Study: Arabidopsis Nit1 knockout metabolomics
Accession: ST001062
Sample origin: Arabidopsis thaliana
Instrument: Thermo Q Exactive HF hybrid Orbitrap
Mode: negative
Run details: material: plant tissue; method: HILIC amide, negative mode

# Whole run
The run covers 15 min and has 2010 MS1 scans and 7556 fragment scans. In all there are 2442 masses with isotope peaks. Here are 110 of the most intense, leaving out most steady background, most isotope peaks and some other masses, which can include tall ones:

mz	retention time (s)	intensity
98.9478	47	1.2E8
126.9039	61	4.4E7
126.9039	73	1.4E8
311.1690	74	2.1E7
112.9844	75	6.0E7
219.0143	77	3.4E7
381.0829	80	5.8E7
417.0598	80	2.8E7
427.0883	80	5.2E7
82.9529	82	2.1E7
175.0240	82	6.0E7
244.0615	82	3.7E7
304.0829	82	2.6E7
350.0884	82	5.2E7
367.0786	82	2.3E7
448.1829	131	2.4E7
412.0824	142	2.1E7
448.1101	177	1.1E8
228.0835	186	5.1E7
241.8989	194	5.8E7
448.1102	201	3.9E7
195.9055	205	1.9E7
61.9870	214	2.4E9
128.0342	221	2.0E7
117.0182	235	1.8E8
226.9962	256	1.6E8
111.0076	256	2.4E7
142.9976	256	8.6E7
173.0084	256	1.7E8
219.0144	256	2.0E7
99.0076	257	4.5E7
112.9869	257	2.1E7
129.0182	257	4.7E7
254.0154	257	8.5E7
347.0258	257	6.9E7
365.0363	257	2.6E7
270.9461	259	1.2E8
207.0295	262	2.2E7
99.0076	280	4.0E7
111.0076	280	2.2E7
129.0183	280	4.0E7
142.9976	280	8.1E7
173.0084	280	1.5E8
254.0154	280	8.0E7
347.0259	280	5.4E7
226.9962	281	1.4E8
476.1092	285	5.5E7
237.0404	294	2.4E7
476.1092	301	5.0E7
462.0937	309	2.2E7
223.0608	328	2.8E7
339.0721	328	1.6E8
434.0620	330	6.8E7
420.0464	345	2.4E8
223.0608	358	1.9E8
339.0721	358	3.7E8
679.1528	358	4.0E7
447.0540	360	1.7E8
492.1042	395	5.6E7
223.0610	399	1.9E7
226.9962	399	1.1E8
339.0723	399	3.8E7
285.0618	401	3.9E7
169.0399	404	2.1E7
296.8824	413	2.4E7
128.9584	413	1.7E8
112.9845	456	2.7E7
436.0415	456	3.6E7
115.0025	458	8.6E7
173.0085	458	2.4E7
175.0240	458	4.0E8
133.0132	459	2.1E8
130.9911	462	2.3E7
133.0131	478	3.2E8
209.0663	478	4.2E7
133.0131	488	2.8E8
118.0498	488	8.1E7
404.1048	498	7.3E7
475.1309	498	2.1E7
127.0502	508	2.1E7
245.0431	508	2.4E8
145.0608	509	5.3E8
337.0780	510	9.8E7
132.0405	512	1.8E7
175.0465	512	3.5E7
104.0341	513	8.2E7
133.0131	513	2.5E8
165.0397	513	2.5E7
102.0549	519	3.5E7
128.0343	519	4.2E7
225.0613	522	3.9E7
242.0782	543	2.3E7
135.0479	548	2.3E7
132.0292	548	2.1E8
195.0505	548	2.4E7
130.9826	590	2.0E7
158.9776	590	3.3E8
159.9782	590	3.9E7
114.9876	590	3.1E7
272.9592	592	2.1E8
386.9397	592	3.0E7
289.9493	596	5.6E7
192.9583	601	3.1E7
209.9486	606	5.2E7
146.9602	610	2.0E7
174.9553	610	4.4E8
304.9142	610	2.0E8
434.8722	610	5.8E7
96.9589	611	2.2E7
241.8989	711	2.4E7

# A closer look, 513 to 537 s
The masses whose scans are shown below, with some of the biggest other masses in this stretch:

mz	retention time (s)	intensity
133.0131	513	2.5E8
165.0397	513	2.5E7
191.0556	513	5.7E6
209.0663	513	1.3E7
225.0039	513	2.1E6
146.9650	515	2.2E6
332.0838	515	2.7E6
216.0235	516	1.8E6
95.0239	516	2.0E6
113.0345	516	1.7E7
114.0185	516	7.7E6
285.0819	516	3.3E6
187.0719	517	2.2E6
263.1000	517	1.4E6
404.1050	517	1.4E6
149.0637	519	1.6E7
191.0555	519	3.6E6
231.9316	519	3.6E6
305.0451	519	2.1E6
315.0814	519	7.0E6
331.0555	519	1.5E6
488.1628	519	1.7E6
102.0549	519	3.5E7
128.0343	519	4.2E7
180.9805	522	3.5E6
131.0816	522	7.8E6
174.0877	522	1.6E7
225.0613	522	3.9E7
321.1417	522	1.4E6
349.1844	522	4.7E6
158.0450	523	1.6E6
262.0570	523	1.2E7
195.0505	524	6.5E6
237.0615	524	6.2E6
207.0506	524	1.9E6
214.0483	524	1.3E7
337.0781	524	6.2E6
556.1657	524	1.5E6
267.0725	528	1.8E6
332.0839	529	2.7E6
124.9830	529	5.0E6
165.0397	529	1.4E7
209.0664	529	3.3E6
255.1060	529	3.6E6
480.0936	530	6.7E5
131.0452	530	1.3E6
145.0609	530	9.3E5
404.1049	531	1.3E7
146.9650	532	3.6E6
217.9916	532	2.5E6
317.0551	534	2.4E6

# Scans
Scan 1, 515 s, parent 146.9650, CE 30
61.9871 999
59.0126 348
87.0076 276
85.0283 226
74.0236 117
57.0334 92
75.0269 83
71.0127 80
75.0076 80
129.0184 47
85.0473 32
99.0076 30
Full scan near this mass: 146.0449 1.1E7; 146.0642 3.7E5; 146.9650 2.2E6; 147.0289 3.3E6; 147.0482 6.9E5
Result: No formula scored well. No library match. The spectrum may be mixed.

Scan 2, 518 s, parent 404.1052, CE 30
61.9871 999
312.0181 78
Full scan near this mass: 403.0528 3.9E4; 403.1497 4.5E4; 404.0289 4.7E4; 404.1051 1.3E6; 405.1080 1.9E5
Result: No formula scored well. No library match.

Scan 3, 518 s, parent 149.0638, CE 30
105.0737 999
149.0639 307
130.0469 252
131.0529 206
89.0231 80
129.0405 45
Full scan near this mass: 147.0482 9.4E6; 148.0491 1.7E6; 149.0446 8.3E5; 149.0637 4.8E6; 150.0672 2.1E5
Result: Mass differences fit H2O to 131.0529, CO2 to 105.0737. Candidate ion formulas, none certain: C6H13O2S- 0.74. Top candidate: [M-H]- of C6H14O2S. If C6H13O2S-: fragment formulas: 131.0529 C6H11OS-, 105.0737 C5H13S-. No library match.

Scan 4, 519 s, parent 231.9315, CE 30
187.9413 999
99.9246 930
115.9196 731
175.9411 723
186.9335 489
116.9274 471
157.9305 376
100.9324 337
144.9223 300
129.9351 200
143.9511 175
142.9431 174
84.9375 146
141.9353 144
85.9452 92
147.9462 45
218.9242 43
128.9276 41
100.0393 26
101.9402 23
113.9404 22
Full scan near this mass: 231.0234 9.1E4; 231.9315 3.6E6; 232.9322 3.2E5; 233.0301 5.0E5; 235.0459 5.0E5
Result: Reads as inorganic or metal-containing ion. (p = 0.80)

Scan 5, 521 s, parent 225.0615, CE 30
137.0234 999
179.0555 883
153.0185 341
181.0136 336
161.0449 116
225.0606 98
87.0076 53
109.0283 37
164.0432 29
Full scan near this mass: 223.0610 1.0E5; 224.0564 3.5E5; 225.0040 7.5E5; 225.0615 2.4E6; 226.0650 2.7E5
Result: Composition C7H13O8-; not identified further. (p = 1.00). Likely class: Organooxygen compounds.
Peak formulas, by exact mass:
  m/z 87.0076 C3H3O3-
  m/z 153.0185 C7H5O4-
  m/z 161.0449 C6H9O5- loss of CH2O2 + H2O
  m/z 179.0555 C6H11O6- loss of CH2O2
  m/z 225.0606 C7H13O8- (precursor)

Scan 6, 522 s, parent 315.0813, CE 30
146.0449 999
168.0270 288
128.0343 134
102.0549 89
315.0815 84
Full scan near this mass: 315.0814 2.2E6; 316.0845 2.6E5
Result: Candidate ion formulas, none certain: C16H12FN2O4- 0.67; C12H15N2O8- 0.19. Top candidate: [M-H]- of C16H13FN2O4. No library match.

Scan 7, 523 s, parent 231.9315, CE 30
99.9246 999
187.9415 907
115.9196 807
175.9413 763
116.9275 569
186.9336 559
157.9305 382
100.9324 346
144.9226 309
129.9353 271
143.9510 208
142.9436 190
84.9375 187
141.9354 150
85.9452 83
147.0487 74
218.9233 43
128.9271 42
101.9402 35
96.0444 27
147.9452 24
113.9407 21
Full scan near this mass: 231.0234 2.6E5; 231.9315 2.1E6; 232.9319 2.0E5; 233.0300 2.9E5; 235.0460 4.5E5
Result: Reads as inorganic or metal-containing ion. (p = 0.80)

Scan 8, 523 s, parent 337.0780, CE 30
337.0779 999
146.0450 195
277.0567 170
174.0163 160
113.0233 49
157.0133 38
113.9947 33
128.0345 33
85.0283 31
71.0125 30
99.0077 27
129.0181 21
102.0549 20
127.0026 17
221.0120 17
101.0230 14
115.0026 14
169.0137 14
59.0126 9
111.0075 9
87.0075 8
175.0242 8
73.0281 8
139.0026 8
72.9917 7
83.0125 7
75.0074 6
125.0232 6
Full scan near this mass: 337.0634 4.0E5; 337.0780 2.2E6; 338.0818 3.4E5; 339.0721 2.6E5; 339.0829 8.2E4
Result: Composition C12H17O11-; not identified further. (p = 1.00). Likely class: Fatty Acyls.
Peak formulas, by exact mass:
  m/z 59.0126 C2H3O2-
  m/z 71.0125 C3H3O2-
  m/z 73.0281 C3H5O2-
  m/z 85.0283 C4H5O2-
  m/z 87.0075 C3H3O3-
  m/z 99.0077 C4H3O3-
  m/z 101.0230 C4H5O3-
  m/z 111.0075 C5H3O3-
  m/z 113.0233 C5H5O3-
  m/z 115.0026 C4H3O4-
  m/z 127.0026 C5H3O4-
  m/z 129.0181 C5H5O4-
  m/z 157.0133 C6H5O5-
  m/z 169.0137 C7H5O5-
  m/z 175.0242 C6H7O6-
  m/z 277.0567 C10H13O9- loss of C2H4O2
  m/z 337.0779 C12H17O11- (precursor)

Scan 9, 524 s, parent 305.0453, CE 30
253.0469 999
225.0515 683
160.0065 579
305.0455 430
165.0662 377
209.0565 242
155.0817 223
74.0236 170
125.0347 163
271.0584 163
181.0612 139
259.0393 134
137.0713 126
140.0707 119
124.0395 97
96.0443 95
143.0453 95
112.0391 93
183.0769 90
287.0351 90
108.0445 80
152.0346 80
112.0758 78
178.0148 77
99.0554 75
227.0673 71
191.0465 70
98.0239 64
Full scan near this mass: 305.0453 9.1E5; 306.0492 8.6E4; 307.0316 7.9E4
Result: Best ion formula, uncertain: C10H13N2O7S-.

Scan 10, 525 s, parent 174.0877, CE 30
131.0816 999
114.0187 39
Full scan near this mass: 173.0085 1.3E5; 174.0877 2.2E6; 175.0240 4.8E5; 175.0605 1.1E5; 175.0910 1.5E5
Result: Likely Citrulline, NC(=O)NCCCC(N)C(=O)O (C6H13N3O3, [M-H]-). (p = 0.78). Likely class: Carboxylic acids and derivatives.
Chance of each structure for C6H13N3O3 [M-H]-:
  Citrulline, NC(=O)NCCCC(N)C(=O)O: 78%
  something else: 22%
Peak formulas, by exact mass:
  m/z 131.0816 C5H11N2O2- loss of HNCO

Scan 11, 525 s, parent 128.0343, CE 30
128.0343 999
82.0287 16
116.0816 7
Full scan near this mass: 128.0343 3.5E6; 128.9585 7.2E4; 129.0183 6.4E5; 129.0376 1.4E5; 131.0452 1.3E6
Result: Composition C5H6NO3-; not identified further. (p = 0.98). Likely class: Carboxylic acids and derivatives. This scan alone may not settle the call.
Peak formulas, by exact mass:
  m/z 82.0287 C4H4NO- loss of CH2O2
  m/z 128.0343 C5H6NO3- (precursor)

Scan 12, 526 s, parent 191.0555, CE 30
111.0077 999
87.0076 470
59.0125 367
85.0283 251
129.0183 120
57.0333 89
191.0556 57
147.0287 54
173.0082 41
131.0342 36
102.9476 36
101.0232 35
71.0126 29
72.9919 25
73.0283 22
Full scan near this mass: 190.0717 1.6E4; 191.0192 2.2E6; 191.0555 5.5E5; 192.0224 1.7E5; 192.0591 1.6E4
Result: Ion C7H11O6-, likely [M-H]- of C7H12O6; structure open. (p = 0.88) The spectrum may be mixed.
Peak formulas, by exact mass:
  m/z 57.0333 C3H5O-
  m/z 59.0125 C2H3O2-
  m/z 85.0283 C4H5O2-
  m/z 87.0076 C3H3O3-
  m/z 111.0077 C5H3O3-
  m/z 129.0183 C5H5O4- loss of C2H6O2
  m/z 147.0287 C5H7O5- loss of C2H4O
  m/z 191.0556 C7H11O6- (precursor)

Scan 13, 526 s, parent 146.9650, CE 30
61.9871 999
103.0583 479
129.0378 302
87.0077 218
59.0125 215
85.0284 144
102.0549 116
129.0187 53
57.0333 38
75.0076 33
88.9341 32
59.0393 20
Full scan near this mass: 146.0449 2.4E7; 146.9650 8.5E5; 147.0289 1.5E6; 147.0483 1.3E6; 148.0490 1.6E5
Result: No formula scored well. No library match. The spectrum may be mixed.

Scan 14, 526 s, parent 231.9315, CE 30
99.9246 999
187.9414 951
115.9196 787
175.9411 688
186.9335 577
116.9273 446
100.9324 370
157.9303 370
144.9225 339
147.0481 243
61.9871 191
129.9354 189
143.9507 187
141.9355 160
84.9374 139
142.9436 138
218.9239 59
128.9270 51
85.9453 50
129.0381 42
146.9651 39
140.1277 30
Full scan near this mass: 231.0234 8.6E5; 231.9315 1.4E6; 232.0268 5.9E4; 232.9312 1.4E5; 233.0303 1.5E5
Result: Reads as inorganic or metal-containing ion. (p = 0.80)

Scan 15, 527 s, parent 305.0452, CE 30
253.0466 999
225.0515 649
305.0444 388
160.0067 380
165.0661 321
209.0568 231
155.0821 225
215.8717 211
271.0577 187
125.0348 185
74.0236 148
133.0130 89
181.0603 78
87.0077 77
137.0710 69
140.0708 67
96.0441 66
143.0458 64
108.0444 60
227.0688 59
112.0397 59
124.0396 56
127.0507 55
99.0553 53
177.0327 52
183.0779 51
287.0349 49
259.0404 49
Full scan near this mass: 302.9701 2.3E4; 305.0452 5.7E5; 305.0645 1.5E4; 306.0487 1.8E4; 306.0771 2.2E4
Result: Best ion formula, uncertain: C10H13N2O7S-.

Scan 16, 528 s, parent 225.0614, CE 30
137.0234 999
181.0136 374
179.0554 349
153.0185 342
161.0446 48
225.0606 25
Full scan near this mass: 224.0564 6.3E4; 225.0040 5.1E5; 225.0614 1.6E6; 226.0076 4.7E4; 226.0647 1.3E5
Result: Composition C7H13O8-; not identified further.

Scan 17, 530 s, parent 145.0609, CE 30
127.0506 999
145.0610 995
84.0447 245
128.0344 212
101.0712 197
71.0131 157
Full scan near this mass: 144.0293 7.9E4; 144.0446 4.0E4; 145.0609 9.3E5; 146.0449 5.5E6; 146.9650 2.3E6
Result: Likely Glutamine, NC(=O)CCC(N)C(=O)O (C5H10N2O3, [M-H]-). (p = 0.85). Likely class: Carboxylic acids and derivatives.
Chance of each structure for C5H10N2O3 [M-H]-:
  Glutamine, NC(=O)CCC(N)C(=O)O: 85%
  something else: 15%
Peak formulas, by exact mass:
  m/z 71.0131 C3H3O2- loss of C2H6N2O
  m/z 84.0447 C4H6NO- loss of CH3NO2
  m/z 101.0712 C4H9N2O- loss of CO2
  m/z 127.0506 C5H7N2O2- loss of H2O
  m/z 128.0344 C5H6NO3- loss of NH3
  m/z 145.0610 C5H9N2O3- (precursor)

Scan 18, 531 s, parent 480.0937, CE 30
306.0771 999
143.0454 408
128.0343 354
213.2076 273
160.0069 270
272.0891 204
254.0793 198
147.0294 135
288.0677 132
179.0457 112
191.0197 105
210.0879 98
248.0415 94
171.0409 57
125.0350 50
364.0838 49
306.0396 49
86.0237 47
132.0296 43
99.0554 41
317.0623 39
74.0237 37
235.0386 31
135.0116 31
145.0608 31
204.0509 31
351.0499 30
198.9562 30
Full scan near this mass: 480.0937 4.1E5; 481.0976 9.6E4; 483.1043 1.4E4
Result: Ion C16H22N3O12S-, likely [M-H]- of C16H23N3O12S; structure open. (p = 0.91). Likely class: Carboxylic acids and derivatives.
Chance of each structure for C16H23N3O12S [M-H]-:
  NC(CCC(=O)NC(CSC(C(=O)O)C(CC(=O)O)C(=O)O)C(=O)NCC(=O)O)C(=O)O (in silico): 15%
  NC(CCC(=O)O)C(=O)NC(CSC(C(=O)O)C(CC(=O)O)C(=O)O)C(=O)NCC(=O)O: 5%
  something else: 80%
Peak formulas, by exact mass:
  m/z 86.0237 C3H4NO2-
  m/z 99.0554 C4H7N2O-
  m/z 125.0350 C5H5N2O2-
  m/z 128.0343 C5H6NO3-
  m/z 132.0296 C4H6NO4-
  m/z 143.0454 C5H7N2O3-
  m/z 147.0294 C5H7O5-
  m/z 171.0409 C6H7N2O4-
  m/z 179.0457 C8H7N2O3-
  m/z 191.0197 C6H7O7-
  m/z 364.0838 C13H18NO11-

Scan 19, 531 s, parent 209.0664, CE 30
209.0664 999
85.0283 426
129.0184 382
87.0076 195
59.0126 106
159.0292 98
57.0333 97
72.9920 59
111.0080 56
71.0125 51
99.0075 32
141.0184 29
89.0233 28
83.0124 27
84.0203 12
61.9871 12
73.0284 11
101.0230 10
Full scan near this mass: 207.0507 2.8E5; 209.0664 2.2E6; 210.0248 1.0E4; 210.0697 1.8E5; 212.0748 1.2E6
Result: Composition C7H13O7-; not identified further. (p = 1.00).
Peak formulas, by exact mass:
  m/z 57.0333 C3H5O-
  m/z 59.0126 C2H3O2-
  m/z 71.0125 C3H3O2-
  m/z 72.9920 C2HO3-
  m/z 83.0124 C4H3O2-
  m/z 85.0283 C4H5O2-
  m/z 87.0076 C3H3O3-
  m/z 89.0233 C3H5O3-
  m/z 99.0075 C4H3O3-
  m/z 111.0080 C5H3O3-
  m/z 129.0184 C5H5O4-
  m/z 141.0184 C6H5O4-
  m/z 159.0292 C6H7O5-
  m/z 209.0664 C7H13O7- (precursor)

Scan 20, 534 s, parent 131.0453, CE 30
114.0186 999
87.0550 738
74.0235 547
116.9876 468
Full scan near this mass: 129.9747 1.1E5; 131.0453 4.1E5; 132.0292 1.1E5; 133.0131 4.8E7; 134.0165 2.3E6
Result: Ion C4H7N2O3-, likely [M-H]- of C4H8N2O3; structure open. (p = 0.91).
Chance of each structure for C4H8N2O3 [M-H]-:
  Glycyl-glycine, NCC(=O)NCC(=O)O: 38%
  something else: 62%
Peak formulas, by exact mass:
  m/z 74.0235 C2H4NO2- loss of C2H3NO
  m/z 87.0550 C3H7N2O- loss of CO2
  m/z 114.0186 C4H4NO3- loss of NH3

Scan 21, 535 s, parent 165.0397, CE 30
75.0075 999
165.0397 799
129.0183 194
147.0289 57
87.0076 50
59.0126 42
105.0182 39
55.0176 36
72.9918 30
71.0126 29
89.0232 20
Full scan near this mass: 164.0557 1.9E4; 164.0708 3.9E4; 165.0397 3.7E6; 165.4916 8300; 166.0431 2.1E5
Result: Composition C5H9O6-; not identified further. (p = 1.00). Likely class: Organooxygen compounds.
Peak formulas, by exact mass:
  m/z 59.0126 C2H3O2-
  m/z 75.0075 C2H3O3- loss of C3H6O3
  m/z 87.0076 C3H3O3- loss of C2H6O3
  m/z 129.0183 C5H5O4- loss of 2 H2O
  m/z 147.0289 C5H7O5- loss of H2O
  m/z 165.0397 C5H9O6- (precursor)

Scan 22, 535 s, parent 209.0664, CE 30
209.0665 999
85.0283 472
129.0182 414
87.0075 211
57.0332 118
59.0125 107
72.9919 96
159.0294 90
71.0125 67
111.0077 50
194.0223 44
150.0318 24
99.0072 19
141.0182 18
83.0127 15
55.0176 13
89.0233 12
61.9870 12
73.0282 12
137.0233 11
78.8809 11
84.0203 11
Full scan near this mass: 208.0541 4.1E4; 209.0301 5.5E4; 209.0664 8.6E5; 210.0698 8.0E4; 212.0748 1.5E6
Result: Composition C7H13O7-; not identified further. (p = 1.00).
Peak formulas, by exact mass:
  m/z 57.0332 C3H5O-
  m/z 59.0125 C2H3O2-
  m/z 71.0125 C3H3O2-
  m/z 72.9919 C2HO3-
  m/z 85.0283 C4H5O2-
  m/z 87.0075 C3H3O3-
  m/z 99.0072 C4H3O3-
  m/z 111.0077 C5H3O3-
  m/z 129.0182 C5H5O4-
  m/z 159.0294 C6H7O5-
  m/z 209.0665 C7H13O7- (precursor)

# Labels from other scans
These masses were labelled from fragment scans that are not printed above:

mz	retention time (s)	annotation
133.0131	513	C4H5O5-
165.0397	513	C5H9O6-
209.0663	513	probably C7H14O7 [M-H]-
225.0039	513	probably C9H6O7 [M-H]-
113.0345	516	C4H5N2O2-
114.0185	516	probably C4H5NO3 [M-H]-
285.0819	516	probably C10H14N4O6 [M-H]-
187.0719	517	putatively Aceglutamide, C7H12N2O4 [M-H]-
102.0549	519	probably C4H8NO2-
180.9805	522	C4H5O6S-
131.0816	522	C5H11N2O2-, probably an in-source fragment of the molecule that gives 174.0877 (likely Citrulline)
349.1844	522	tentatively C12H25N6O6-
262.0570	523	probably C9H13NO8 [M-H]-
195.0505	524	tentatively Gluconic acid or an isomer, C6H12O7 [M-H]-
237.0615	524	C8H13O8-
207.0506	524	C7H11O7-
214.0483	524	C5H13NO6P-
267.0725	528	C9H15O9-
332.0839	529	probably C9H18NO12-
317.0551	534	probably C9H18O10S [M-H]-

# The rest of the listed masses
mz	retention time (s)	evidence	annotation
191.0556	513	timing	probably [M-H-H2O]- of the molecule that gives 209.0663 (C7H14O7)
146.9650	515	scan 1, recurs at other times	unassigned (perhaps background, or a peak's tail)
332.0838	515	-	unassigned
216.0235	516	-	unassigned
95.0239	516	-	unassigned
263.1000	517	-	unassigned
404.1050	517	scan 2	unassigned
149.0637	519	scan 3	unassigned
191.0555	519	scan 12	probably C7H12O6 [M-H]- (the spectrum may be mixed)
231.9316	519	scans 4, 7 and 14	probably an inorganic or metal-containing ion
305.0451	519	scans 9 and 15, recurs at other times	tentatively C10H13N2O7S- (perhaps background, or a peak's tail)
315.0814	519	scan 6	unassigned
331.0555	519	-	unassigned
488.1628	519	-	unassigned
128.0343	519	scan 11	probably C5H6NO3-
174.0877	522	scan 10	likely Citrulline, C6H13N3O3 [M-H]-
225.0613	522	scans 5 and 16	C7H13O8-
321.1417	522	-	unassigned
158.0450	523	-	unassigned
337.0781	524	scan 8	C12H17O11-
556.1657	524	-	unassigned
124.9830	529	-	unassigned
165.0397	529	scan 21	C5H9O6-
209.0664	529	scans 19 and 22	C7H13O7-
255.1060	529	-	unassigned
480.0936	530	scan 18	probably C16H23N3O12S [M-H]-
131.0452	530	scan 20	probably C4H8N2O3 [M-H]-
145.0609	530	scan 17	likely Glutamine, C5H10N2O3 [M-H]-
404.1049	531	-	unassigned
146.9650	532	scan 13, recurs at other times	unassigned (perhaps background, or a peak's tail)
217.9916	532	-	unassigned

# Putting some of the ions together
- At 513 s, 2 masses probably come from one molecule, C7H14O7: 209.0663 [M-H]- and 191.0556 [M-H-H2O]-.
- At 522 s, 2 masses probably come from one molecule, likely Citrulline (C6H13N3O3): 174.0877 [M-H]- and 131.0816 fragment.